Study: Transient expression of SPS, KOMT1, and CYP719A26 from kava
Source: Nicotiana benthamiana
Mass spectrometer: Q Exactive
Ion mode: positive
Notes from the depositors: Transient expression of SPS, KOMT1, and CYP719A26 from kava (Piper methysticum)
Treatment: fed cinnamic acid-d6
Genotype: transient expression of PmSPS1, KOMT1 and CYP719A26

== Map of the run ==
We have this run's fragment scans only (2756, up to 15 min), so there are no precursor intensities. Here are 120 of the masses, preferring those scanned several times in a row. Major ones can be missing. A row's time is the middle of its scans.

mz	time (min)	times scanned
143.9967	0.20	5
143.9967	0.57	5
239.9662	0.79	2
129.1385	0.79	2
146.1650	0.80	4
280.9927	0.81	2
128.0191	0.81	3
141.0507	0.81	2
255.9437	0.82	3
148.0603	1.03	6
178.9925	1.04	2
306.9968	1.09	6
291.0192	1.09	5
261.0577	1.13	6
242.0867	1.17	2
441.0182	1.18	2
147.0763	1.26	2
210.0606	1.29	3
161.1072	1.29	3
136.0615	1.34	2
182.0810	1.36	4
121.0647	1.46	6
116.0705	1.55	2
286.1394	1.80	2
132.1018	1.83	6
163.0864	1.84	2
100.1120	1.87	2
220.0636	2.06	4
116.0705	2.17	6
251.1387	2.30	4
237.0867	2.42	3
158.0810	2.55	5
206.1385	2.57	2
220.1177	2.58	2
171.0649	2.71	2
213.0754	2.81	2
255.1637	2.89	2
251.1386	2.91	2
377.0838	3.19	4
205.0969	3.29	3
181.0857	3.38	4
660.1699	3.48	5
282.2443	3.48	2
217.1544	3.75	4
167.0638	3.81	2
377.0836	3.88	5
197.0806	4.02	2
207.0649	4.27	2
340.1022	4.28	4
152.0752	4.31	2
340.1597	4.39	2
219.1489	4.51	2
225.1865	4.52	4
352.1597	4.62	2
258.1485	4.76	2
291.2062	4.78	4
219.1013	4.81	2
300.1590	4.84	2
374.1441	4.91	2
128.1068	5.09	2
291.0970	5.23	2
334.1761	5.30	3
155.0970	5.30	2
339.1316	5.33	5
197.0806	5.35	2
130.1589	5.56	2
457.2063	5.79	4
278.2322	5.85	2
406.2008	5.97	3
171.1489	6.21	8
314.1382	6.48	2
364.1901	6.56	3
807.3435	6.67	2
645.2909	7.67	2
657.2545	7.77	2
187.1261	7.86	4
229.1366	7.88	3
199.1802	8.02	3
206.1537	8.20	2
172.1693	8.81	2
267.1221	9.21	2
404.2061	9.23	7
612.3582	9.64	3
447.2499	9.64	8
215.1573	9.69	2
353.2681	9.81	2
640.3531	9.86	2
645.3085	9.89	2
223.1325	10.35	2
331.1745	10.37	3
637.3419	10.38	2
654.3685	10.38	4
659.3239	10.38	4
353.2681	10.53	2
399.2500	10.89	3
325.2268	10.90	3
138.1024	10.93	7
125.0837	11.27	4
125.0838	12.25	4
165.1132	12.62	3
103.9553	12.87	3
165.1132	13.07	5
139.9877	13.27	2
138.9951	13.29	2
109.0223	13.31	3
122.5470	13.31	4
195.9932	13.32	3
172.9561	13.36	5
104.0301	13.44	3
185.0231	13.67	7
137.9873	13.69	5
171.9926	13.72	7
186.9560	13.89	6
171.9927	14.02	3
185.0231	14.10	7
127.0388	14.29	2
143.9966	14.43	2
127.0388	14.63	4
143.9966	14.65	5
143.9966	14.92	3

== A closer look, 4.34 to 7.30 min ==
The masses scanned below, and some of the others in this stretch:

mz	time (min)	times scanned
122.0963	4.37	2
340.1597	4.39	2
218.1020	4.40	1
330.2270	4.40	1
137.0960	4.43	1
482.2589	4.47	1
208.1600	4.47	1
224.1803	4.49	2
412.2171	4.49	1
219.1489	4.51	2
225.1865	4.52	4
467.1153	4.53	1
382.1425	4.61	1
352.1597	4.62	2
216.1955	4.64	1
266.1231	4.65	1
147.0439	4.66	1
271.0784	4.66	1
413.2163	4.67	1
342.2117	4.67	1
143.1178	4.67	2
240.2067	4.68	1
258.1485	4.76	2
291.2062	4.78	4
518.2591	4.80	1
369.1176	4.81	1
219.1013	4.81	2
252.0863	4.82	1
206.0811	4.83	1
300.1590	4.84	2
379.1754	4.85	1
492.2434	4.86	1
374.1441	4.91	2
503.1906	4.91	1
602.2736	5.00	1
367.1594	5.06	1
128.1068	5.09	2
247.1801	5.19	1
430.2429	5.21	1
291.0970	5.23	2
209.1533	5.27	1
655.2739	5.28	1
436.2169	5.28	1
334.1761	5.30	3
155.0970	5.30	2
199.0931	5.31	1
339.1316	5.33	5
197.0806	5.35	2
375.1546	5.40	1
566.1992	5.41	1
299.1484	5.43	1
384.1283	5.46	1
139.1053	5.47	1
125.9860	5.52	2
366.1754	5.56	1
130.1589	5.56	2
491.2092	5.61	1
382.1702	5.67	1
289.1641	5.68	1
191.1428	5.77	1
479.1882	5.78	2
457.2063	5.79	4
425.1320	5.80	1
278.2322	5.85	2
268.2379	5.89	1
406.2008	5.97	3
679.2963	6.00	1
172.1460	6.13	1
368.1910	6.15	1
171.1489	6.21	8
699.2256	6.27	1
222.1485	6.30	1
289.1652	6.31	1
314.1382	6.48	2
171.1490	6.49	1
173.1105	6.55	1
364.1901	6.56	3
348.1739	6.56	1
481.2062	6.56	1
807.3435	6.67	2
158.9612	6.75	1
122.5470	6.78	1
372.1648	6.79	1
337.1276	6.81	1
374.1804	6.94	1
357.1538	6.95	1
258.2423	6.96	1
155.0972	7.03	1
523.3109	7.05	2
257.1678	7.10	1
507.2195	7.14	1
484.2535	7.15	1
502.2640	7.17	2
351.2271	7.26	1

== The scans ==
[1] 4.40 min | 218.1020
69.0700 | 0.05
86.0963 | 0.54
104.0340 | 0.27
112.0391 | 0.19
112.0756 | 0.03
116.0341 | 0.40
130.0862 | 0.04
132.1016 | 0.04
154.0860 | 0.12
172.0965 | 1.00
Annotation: Ion C9H16NO5+, likely [M+H]+ of C9H15NO5; structure open. Class: Carboxylic acids and derivatives.
Possible structures for C9H15NO5 [M+H]+ (probability): 2-[(2-carboxyacetyl)amino]-4-methylpentanoic acid, CC(C)CC(NC(=O)CC(=O)O)C(=O)O (in silico): 0.20; not listed: 0.80
Peak assignments: 69.0700 = C5H9+ (C4H7NO5 lost); 86.0963 = C5H12N+ (C4H4O5 lost); 104.0340 = C3H6NO3+ (C6H10O2 lost); 112.0391 = C5H6NO2+ (C4H10O3 lost); 116.0341 = C4H6NO3+ (C5H10O2 lost); 130.0862 = C6H12NO2+ (C3H4O3 lost); 154.0860 = C8H12NO2+ (CH2O2 + H2O lost); 172.0965 = C8H14NO3+ (CH2O2 lost)

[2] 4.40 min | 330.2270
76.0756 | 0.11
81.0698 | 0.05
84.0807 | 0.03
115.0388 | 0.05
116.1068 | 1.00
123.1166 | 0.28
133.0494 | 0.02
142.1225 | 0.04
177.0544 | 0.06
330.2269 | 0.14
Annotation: Ion C17H32NO5+, likely [M+H]+ of C17H31NO5; structure open. Class: Fatty Acyls.
Possible structures for C17H31NO5 [M+H]+ (probability): COCCN1C(C)(C)CC(OC(=O)CCCC(=O)O)CC1(C)C (in silico): 0.09; COCCN1C(C)(C)CC(OC(=O)CCC(=O)OC)CC1(C)C (in silico): 0.06; not listed: 0.85
Peak assignments: 76.0756 = C3H10NO+; 81.0698 = C6H9+; 115.0388 = C5H7O3+; 116.1068 = C6H14NO+; 123.1166 = C9H15+; 142.1225 = C8H16NO+ (C9H16O4 lost); 177.0544 = C10H9O3+; 330.2269 = precursor

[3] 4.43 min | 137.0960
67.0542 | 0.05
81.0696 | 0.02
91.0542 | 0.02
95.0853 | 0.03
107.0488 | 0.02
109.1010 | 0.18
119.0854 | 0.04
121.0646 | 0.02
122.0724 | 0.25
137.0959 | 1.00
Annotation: The ion is C9H13O+.
Peak assignments: 67.0542 = C5H7+ (C4H6O lost); 81.0696 = C6H9+ (C3H4O lost); 91.0542 = C7H7+ (C2H6O lost); 95.0853 = C7H11+ (C2H2O lost); 107.0488 = C7H7O+ (C2H6 lost); 109.1010 = C8H13+ (CO lost); 119.0854 = C9H11+ (H2O lost); 121.0646 = C8H9O+ (CH4 lost); 122.0724 = C8H10O+•; 137.0959 = precursor

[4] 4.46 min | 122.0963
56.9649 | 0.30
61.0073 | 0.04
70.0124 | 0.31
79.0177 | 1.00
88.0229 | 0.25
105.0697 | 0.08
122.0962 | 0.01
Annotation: Tentative composition C8H12N+. The call may need more than this one scan. Much of the strong signal is not assigned to this ion.

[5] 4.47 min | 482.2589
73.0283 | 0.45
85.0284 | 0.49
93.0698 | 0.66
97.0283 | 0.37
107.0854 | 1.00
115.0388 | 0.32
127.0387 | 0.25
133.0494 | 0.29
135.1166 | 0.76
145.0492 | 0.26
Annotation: Ion C21H40NO11+, likely [M+NH4]+ of C21H36O11; structure open.
Peak assignments: 73.0283 = C3H5O2+; 85.0284 = C4H5O2+; 93.0698 = C7H9+; 97.0283 = C5H5O2+; 107.0854 = C8H11+; 115.0388 = C5H7O3+; 127.0387 = C6H7O3+; 133.0494 = C5H9O4+; 135.1166 = C10H15+; 145.0492 = C6H9O4+

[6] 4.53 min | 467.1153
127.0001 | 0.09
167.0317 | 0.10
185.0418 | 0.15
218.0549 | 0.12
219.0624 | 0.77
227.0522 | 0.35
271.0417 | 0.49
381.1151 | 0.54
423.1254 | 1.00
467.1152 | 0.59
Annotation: Ion C19H24NaO12+, likely [M+Na]+ of C19H24O12; structure open.
Peak assignments: 127.0001 = C3H4NaO4+; 167.0317 = C6H8NaO4+; 185.0418 = C6H10NaO5+; 218.0549 = C10H11NaO4+•; 219.0624 = C10H12NaO4+; 227.0522 = C8H12NaO6+; 271.0417 = C9H12NaO8+ (C10H12O4 lost); 381.1151 = C16H22NaO9+ (C3H2O3 lost); 423.1254 = C18H24NaO10+ (CO2 lost); 467.1152 = precursor

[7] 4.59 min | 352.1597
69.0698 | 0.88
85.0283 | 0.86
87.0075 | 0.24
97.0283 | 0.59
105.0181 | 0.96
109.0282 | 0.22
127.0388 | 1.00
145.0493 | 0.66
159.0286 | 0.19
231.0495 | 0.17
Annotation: Ion C14H26NO9+, likely [M+NH4]+ of C14H22O9; structure open.
Possible structures for C14H22O9 [M+NH4]+ (probability): CC(C)=CCOC1OC(COC(=O)CC(=O)O)C(O)C(O)C1O (in silico): 0.10; C=CC(C)(C)OC1OC(COC(=O)CC(=O)O)C(O)C(O)C1O (in silico): 0.04; not listed: 0.86
Peak assignments: 69.0698 = C5H9+; 85.0283 = C4H5O2+; 87.0075 = C3H3O3+; 97.0283 = C5H5O2+; 105.0181 = C3H5O4+; 109.0282 = C6H5O2+; 127.0388 = C6H7O3+; 145.0493 = C6H9O4+; 159.0286 = C6H7O5+ (C8H19NO4 lost)

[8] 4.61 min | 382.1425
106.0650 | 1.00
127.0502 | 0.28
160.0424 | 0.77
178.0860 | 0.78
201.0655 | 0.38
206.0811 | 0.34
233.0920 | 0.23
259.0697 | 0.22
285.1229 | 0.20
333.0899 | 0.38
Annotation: Ion C17H24N3O5S+, likely [M+H]+ of C17H23N3O5S; structure open. Class: Carboxylic acids and derivatives.
Possible structures for C17H23N3O5S [M+H]+ (probability): COC(=O)C(NC(=O)C(N)c1ccccc1)C1NC(C(=O)O)C(C)(C)S1 (in silico): 0.14; not listed: 0.86
Peak assignments: 106.0650 = C7H8N+; 127.0502 = C5H7N2O2+; 160.0424 = C6H10NO2S+; 178.0860 = C10H12NO2+; 201.0655 = C11H9N2O2+ (C6H15NO3S lost); 206.0811 = C11H12NO3+ (C6H12N2O2S lost); 233.0920 = C12H13N2O3+ (C5H11NO2S lost); 285.1229 = C16H17N2O3+; 333.0899 = C16H17N2O4S+

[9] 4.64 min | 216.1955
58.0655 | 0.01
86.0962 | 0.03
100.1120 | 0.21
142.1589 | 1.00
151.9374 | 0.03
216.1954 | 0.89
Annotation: Ion C12H26NO2+, likely [M+H]+ of C12H25NO2; structure open. Class: Carboxylic acids and derivatives.
Possible structures for C12H25NO2 [M+H]+ (probability): 3-(dibutylamino)-2-methylpropanoic acid, CCCCN(CCCC)CC(C)C(=O)O: 0.10; methyl 3-(dibutylamino)propanoate, CCCCN(CCCC)CCC(=O)OC: 0.05; not listed: 0.85
Peak assignments: 100.1120 = C6H14N+ (C6H12O2 lost); 142.1589 = C9H20N+ (C3H6O2 lost); 216.1954 = precursor

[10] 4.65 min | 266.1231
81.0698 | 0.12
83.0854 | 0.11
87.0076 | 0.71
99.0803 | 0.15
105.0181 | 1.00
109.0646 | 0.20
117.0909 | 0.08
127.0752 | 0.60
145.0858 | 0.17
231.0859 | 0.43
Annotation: The ion is C10H20NO7+.
Peak assignments: 81.0698 = C6H9+ (C4H11NO7 lost); 83.0854 = C6H11+ (C4H9NO7 lost); 87.0076 = C3H3O3+ (C7H17NO4 lost); 99.0803 = C6H11O+ (C4H9NO6 lost); 105.0181 = C3H5O4+ (C7H15NO3 lost); 109.0646 = C7H9O+; 117.0909 = C6H13O2+ (C4H7NO5 lost); 127.0752 = C7H11O2+ (C3H9NO5 lost); 145.0858 = C7H13O3+ (C3H7NO4 lost); 231.0859 = C10H15O6+ (H2O + NH3 lost)

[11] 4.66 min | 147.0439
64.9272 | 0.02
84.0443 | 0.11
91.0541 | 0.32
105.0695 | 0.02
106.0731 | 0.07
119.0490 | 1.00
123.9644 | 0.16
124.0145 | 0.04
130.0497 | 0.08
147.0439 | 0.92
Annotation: The ion is C9H7O2+.
Peak assignments: 91.0541 = C7H7+ (C2O2 lost); 119.0490 = C8H7O+ (CO lost); 147.0439 = precursor

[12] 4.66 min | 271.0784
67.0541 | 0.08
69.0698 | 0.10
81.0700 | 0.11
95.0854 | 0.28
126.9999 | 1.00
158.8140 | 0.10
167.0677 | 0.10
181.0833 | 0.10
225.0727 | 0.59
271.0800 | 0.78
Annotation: Ion C10H16NaO7+, likely [M+Na]+ of C10H16O7; structure open.
Peak assignments: 67.0541 = C5H7+; 69.0698 = C5H9+; 81.0700 = C6H9+ (C4H7NaO7 lost); 95.0854 = C7H11+ (C3H5NaO7 lost); 126.9999 = C3H4NaO4+ (C7H12O3 lost); 167.0677 = C7H12NaO3+ (C3H4O4 lost); 181.0833 = C8H14NaO3+ (C2H2O4 lost); 225.0727 = C9H14NaO5+ (CH2O2 lost); 271.0800 = precursor

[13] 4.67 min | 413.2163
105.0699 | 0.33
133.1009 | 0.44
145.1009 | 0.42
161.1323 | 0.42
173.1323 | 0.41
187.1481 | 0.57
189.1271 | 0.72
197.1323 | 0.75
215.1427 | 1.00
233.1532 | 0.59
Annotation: The ion is C21H33O8+.
Peak assignments: 105.0699 = C8H9+; 133.1009 = C10H13+; 145.1009 = C11H13+; 161.1323 = C12H17+; 173.1323 = C13H17+; 187.1481 = C14H19+; 189.1271 = C13H17O+; 197.1323 = C15H17+; 215.1427 = C15H19O+ (C6H14O7 lost); 233.1532 = C15H21O2+ (C6H12O6 lost)

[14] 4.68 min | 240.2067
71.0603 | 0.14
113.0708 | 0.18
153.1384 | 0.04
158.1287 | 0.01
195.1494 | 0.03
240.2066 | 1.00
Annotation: The ion is C13H26N3O+.
Peak assignments: 71.0603 = C3H7N2+ (C10H19NO lost); 113.0708 = C5H9N2O+ (C8H17N lost); 153.1384 = C9H17N2+ (C4H9NO lost); 158.1287 = C7H16N3O+ (C6H10 lost); 195.1494 = C11H19N2O+ (C2H7N lost); 240.2066 = precursor

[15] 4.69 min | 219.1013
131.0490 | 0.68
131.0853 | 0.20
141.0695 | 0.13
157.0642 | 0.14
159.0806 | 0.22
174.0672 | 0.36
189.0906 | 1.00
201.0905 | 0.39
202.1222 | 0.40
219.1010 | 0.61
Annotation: The ion is C13H15O3+.
Peak assignments: 131.0490 = C9H7O+ (C4H8O2 lost); 131.0853 = C10H11+ (C3H4O3 lost); 141.0695 = C11H9+ (C2H6O3 lost); 157.0642 = C11H9O+ (C2H6O2 lost); 159.0806 = C11H11O+ (C2H4O2 lost); 174.0672 = C11H10O2+•; 189.0906 = C12H13O2+ (CH2O lost); 201.0905 = C13H13O2+ (H2O lost); 219.1010 = precursor

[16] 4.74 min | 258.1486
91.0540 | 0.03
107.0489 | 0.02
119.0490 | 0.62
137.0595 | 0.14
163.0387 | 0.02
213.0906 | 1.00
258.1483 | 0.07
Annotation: The ion is C16H20NO2+.
Peak assignments: 119.0490 = C8H7O+ (C8H13NO lost); 137.0595 = C8H9O2+ (C8H11N lost); 213.0906 = C14H13O2+ (C2H7N lost); 258.1483 = precursor

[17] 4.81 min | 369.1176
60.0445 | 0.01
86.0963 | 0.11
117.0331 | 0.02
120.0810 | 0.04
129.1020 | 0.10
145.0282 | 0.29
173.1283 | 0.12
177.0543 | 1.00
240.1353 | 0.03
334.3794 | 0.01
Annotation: Small ions: 173.1283 C8H17N2O2+, 129.1020 C6H13N2O+, 86.0963 C5H12N+.

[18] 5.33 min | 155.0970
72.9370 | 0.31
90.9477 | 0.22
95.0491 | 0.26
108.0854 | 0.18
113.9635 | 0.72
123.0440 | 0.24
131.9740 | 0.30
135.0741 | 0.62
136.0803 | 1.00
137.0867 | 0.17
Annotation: Not annotated.

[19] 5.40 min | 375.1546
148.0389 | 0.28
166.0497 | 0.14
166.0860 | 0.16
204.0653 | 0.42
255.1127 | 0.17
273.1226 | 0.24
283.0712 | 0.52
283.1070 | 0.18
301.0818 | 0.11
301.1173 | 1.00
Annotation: Ion C19H23N2O6+, likely [M+H]+ of C19H22N2O6; structure open.
Peak assignments: 148.0389 = C8H6NO2+; 166.0497 = C8H8NO3+; 166.0860 = C9H12NO2+; 204.0653 = C11H10NO3+ (C8H13NO3 lost); 255.1127 = C15H15N2O2+ (C4H8O4 lost); 273.1226 = C15H17N2O3+ (C4H6O3 lost); 283.1070 = C16H15N2O3+ (C3H8O3 lost); 301.0818 = C15H13N2O5+ (C4H10O lost); 301.1173 = C16H17N2O4+ (C3H6O2 lost)

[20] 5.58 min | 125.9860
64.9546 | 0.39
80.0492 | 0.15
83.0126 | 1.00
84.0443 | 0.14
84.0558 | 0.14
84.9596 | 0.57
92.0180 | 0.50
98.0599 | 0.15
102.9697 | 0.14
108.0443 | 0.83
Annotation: Unknown.

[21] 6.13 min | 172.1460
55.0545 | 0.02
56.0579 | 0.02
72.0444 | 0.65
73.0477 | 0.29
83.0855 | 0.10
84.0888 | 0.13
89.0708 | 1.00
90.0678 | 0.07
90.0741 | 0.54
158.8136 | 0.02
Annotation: Small ions: 89.0708 C3H9N2O+, 83.0855 C6H11+, 72.0444 C3H6NO+.

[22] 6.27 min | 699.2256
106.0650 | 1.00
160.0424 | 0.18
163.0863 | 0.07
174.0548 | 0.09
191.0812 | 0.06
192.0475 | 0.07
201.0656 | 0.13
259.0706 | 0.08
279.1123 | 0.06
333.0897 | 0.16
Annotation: The ion is C32H39N6O8S2+.
Peak assignments: 106.0650 = C7H8N+; 160.0424 = C6H10NO2S+; 163.0863 = C9H11N2O+; 174.0548 = C10H8NO2+; 191.0812 = C10H11N2O2+; 192.0475 = C10H10NOS+

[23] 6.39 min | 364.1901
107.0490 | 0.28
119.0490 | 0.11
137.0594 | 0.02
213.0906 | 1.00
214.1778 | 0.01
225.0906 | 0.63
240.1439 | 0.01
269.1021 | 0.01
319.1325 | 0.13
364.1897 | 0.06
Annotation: The ion is C23H26NO3+.
Peak assignments: 107.0490 = C7H7O+; 119.0490 = C8H7O+; 213.0906 = C14H13O2+ (C9H13NO lost); 225.0906 = C15H13O2+ (C8H13NO lost); 319.1325 = C21H19O3+ (C2H7N lost); 364.1897 = precursor

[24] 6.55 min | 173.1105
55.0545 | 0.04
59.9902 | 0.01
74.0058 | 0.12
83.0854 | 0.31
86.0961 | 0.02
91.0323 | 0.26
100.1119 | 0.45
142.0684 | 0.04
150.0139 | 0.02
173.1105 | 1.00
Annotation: Ion C8H17N2S+, likely [M+H]+ of C8H16N2S; structure open.
Possible structures for C8H16N2S [M+H]+ (probability): 1-cyclohexyl-3-methylthiourea, CNC(=S)NC1CCCCC1: 0.44; not listed: 0.56
Peak assignments: 55.0545 = C4H7+ (C4H10N2S lost); 74.0058 = C2H4NS+ (C6H13N lost); 83.0854 = C6H11+ (C2H6N2S lost); 86.0961 = C5H12N+ (C3H5NS lost); 91.0323 = C2H7N2S+ (C6H10 lost); 100.1119 = C6H14N+ (C2H3NS lost); 142.0684 = C7H12NS+ (CH5N lost); 173.1105 = precursor

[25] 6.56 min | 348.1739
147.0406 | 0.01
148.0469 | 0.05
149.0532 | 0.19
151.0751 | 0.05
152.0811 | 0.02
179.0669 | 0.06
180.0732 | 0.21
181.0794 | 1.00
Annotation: Small ions: 151.0751 C9H11O2+. Candidate ion formulas, none certain: C18H26N3O2S+, score 0.09.

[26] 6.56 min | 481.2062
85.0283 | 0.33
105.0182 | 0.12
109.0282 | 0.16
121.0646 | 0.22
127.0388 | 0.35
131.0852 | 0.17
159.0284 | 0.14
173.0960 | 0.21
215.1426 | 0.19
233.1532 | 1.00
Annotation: The ion is C24H33O10+.
Peak assignments: 85.0283 = C4H5O2+; 105.0182 = C3H5O4+; 109.0282 = C6H5O2+; 121.0646 = C8H9O+; 127.0388 = C6H7O3+; 131.0852 = C10H11+; 159.0284 = C6H7O5+; 173.0960 = C12H13O+; 215.1426 = C15H19O+; 233.1532 = C15H21O2+

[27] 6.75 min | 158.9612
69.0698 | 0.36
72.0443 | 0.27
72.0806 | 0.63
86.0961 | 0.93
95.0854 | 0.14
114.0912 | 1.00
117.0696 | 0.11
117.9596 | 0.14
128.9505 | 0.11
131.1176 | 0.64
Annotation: Precursor loses CH2O to 128.9505.

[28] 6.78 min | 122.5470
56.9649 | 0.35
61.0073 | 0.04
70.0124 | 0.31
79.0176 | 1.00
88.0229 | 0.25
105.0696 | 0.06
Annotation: Not annotated.

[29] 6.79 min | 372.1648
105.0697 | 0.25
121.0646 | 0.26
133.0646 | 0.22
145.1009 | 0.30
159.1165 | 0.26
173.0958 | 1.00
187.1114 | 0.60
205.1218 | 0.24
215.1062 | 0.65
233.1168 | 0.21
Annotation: Ion C17H26NO8+, likely [M+NH4]+ of C17H22O8; structure open.
Peak assignments: 105.0697 = C8H9+; 121.0646 = C8H9O+; 133.0646 = C9H9O+; 145.1009 = C11H13+; 159.1165 = C12H15+; 173.0958 = C12H13O+ (C5H13NO7 lost); 187.1114 = C13H15O+ (C4H11NO7 lost); 205.1218 = C13H17O2+ (C4H9NO6 lost); 215.1062 = C14H15O2+; 233.1168 = C14H17O3+ (C3H9NO5 lost)

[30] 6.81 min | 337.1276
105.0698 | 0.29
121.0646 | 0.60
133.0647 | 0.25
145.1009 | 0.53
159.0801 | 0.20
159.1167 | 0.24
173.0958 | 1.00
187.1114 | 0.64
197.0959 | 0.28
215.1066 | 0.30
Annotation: Appears at about the same time as scan 29, and together they fit one molecule, C17H22O8, as [M+NH4]+ there and [M+H-H2O]+ here. That would make the ion C17H21O7+.
Peak assignments: 105.0698 = C8H9+; 121.0646 = C8H9O+; 133.0647 = C9H9O+; 145.1009 = C11H13+ (C6H8O7 lost); 159.0801 = C11H11O+ (C6H10O6 lost); 159.1167 = C12H15+ (C5H6O7 lost); 173.0958 = C12H13O+ (C5H8O6 lost); 187.1114 = C13H15O+ (C4H6O6 lost); 197.0959 = C14H13O+ (C3H8O6 lost); 215.1066 = C14H15O2+ (C3H6O5 lost)

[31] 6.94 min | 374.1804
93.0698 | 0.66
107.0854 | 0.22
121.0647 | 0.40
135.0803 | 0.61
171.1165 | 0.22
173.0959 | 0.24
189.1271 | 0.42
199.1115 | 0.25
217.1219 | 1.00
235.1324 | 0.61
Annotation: Ion C17H28NO8+, likely [M+NH4]+ of C17H24O8; structure open.
Peak assignments: 93.0698 = C7H9+; 107.0854 = C8H11+; 121.0647 = C8H9O+; 135.0803 = C9H11O+; 171.1165 = C13H15+; 173.0959 = C12H13O+; 189.1271 = C13H17O+ (C4H11NO7 lost); 199.1115 = C14H15O+; 217.1219 = C14H17O2+; 235.1324 = C14H19O3+ (C3H9NO5 lost)

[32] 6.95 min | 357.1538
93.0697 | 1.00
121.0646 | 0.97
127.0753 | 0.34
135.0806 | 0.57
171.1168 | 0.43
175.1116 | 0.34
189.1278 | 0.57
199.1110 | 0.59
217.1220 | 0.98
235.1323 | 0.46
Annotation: Appears at about the same time as scan 31, and together they fit one molecule, C17H24O8, as [M+NH4]+ there and [M+H]+ here. So this ion is probably C17H25O8+.
Peak assignments: 93.0697 = C7H9+; 121.0646 = C8H9O+; 127.0753 = C7H11O2+; 135.0806 = C9H11O+; 171.1168 = C13H15+ (C4H10O8 lost); 175.1116 = C12H15O+ (C5H10O7 lost); 189.1278 = C13H17O+ (C4H8O7 lost); 199.1110 = C14H15O+; 217.1220 = C14H17O2+ (C3H8O6 lost); 235.1323 = C14H19O3+ (C3H6O5 lost)

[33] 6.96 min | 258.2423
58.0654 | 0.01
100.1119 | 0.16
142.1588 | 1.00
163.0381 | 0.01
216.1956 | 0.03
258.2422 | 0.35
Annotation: Ion C15H32NO2+, likely [M+H]+ of C15H31NO2; structure open.
Peak assignments: 100.1119 = C6H14N+ (C9H18O2 lost); 142.1588 = C9H20N+ (C6H12O2 lost); 258.2422 = precursor

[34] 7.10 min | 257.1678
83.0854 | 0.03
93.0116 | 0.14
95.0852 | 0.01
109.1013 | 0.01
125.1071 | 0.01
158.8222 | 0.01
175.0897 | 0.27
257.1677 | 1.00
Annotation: Ion C13H25N2OS+, likely [M+H]+ of C13H24N2OS; structure open.
Peak assignments: 83.0854 = C6H11+ (C7H14N2OS lost); 175.0897 = C7H15N2OS+ (C6H10 lost); 257.1677 = precursor

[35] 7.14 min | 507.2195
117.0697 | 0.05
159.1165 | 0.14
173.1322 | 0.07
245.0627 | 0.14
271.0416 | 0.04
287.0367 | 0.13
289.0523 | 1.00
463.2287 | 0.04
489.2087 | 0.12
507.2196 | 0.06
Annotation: Ion C24H36NaO10+, likely [M+Na]+ of C24H36O10; structure open.
Peak assignments: 117.0697 = C9H9+; 159.1165 = C12H15+; 173.1322 = C13H17+; 245.0627 = C8H14NaO7+; 271.0416 = C9H12NaO8+; 287.0367 = C9H12NaO9+; 289.0523 = C9H14NaO9+; 463.2287 = C23H36NaO8+ (CO2 lost); 489.2087 = C24H34NaO9+ (H2O lost); 507.2196 = precursor

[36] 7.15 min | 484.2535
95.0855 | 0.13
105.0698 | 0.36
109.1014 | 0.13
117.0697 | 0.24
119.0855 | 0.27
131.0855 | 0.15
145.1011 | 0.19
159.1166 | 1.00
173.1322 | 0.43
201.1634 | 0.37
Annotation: Ion C24H38NO9+, likely [M+NH4]+ of C24H34O9; structure open.
Peak assignments: 95.0855 = C7H11+; 105.0698 = C8H9+; 109.1014 = C8H13+; 117.0697 = C9H9+; 119.0855 = C9H11+; 131.0855 = C10H11+; 145.1011 = C11H13+; 159.1166 = C12H15+; 173.1322 = C13H17+; 201.1634 = C15H21+

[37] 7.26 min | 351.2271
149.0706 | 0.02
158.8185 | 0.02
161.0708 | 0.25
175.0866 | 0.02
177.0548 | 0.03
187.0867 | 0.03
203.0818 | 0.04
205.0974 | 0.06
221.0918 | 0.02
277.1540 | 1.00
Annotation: Ion C19H31N2O4+, likely [M+H]+ of C19H30N2O4; structure open.
Peak assignments: 161.0708 = C9H9N2O+ (C10H22O3 lost); 205.0974 = C11H13N2O2+ (C8H18O2 lost); 277.1540 = C15H21N2O3+ (C4H10O lost)

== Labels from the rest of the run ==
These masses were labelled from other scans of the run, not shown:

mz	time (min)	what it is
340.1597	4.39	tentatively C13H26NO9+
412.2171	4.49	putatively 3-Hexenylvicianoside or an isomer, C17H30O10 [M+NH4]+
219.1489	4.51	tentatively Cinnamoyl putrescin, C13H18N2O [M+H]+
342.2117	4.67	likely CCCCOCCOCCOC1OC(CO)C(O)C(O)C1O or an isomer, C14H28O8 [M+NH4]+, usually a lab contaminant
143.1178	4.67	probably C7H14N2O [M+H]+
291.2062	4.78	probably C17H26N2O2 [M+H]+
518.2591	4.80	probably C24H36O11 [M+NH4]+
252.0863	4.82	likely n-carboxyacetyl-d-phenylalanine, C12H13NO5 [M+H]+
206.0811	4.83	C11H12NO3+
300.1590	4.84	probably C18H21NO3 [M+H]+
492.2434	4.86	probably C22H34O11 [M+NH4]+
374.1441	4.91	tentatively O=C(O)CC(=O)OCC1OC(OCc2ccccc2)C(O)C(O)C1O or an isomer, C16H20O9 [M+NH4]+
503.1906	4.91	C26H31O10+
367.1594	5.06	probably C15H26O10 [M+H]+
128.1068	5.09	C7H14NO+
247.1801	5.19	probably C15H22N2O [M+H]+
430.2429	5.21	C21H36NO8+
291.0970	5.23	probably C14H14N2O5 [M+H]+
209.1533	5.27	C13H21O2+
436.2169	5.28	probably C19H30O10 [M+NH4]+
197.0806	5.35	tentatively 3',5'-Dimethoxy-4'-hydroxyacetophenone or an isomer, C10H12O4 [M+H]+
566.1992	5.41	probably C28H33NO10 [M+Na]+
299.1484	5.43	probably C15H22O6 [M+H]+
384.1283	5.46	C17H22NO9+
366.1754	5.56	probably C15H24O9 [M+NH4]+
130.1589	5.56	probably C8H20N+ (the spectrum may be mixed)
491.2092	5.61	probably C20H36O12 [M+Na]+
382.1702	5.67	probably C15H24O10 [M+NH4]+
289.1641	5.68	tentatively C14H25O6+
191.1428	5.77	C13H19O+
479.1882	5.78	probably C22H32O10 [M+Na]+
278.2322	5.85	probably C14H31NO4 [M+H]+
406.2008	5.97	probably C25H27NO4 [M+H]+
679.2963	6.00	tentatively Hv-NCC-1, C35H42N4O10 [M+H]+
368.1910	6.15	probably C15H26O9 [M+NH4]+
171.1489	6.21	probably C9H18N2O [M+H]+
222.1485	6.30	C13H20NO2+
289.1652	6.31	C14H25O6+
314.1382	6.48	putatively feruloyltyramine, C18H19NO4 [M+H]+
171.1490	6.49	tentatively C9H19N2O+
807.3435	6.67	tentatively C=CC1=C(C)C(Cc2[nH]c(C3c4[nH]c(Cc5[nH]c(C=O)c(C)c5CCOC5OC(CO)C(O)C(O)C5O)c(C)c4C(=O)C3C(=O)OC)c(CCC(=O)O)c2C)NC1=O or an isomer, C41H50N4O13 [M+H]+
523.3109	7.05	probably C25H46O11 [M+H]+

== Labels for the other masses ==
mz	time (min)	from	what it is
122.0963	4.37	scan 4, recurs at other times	tentatively C8H12N+ (the spectrum may be mixed) (perhaps background, or a peak's tail)
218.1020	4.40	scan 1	probably C9H15NO5 [M+H]+
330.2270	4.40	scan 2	probably C17H31NO5 [M+H]+
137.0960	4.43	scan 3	C9H13O+
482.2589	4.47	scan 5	probably C21H36O11 [M+NH4]+
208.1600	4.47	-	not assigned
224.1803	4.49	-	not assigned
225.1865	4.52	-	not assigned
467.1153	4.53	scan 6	probably C19H24O12 [M+Na]+
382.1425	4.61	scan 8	probably C17H23N3O5S [M+H]+
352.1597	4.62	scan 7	probably C14H22O9 [M+NH4]+
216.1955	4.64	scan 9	probably C12H25NO2 [M+H]+
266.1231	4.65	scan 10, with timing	probably [M+NH4]+ of the molecule that gives 271.0784 (C10H16O7)
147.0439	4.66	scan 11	C9H7O2+
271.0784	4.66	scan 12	probably C10H16O7 [M+Na]+
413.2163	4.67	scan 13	C21H33O8+
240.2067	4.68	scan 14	C13H26N3O+
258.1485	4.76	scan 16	C16H20NO2+
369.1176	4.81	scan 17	not assigned
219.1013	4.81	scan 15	C13H15O3+
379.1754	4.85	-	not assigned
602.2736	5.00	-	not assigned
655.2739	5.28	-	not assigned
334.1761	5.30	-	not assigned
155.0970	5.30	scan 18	not assigned
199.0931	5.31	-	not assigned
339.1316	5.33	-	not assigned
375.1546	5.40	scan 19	probably C19H22N2O6 [M+H]+
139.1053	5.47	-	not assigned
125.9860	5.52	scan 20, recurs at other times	not assigned (perhaps background, or a peak's tail)
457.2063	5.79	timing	probably [M+H]+ of the molecule that gives 479.1882 (C22H32O10)
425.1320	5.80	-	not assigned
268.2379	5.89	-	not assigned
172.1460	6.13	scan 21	not assigned
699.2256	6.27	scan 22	C32H39N6O8S2+
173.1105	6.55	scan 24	probably C8H16N2S [M+H]+
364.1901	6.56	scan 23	C23H26NO3+
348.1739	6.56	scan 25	not assigned
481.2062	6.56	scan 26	C24H33O10+
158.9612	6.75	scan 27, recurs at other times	not assigned (perhaps background, or a peak's tail)
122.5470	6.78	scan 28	not assigned
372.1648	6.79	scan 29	probably C17H22O8 [M+NH4]+
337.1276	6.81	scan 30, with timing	probably [M+H-H2O]+ of the molecule that gives 372.1648 (C17H22O8)
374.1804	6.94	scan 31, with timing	probably [M+NH4]+ of the molecule that gives 357.1538 (C17H24O8)
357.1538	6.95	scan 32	probably C17H24O8 [M+H]+
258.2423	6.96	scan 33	probably C15H31NO2 [M+H]+
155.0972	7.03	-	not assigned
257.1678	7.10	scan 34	probably C13H24N2OS [M+H]+
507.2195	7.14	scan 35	probably C24H36O10 [M+Na]+
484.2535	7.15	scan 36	probably C24H34O9 [M+NH4]+
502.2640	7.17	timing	probably [M+NH4]+ of the molecule that gives 507.2195 (C24H36O10)
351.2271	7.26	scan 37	probably C19H30N2O4 [M+H]+

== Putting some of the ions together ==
- At 4.66 min, 2 masses probably come from one molecule, C10H16O7: 271.0784 [M+Na]+ and 266.1231 [M+NH4]+.
- At 5.78 min, 2 masses probably come from one molecule, C22H32O10: 479.1882 [M+Na]+ and 457.2063 [M+H]+.
- At 6.79 min, 2 masses probably come from one molecule, C17H22O8: 372.1648 [M+NH4]+ and 337.1276 [M+H-H2O]+.
- At 6.95 min, 2 masses probably come from one molecule, C17H24O8: 357.1538 [M+H]+ and 374.1804 [M+NH4]+.
- At 7.14 min, 2 masses probably come from one molecule, C24H36O10: 507.2195 [M+Na]+ and 502.2640 [M+NH4]+.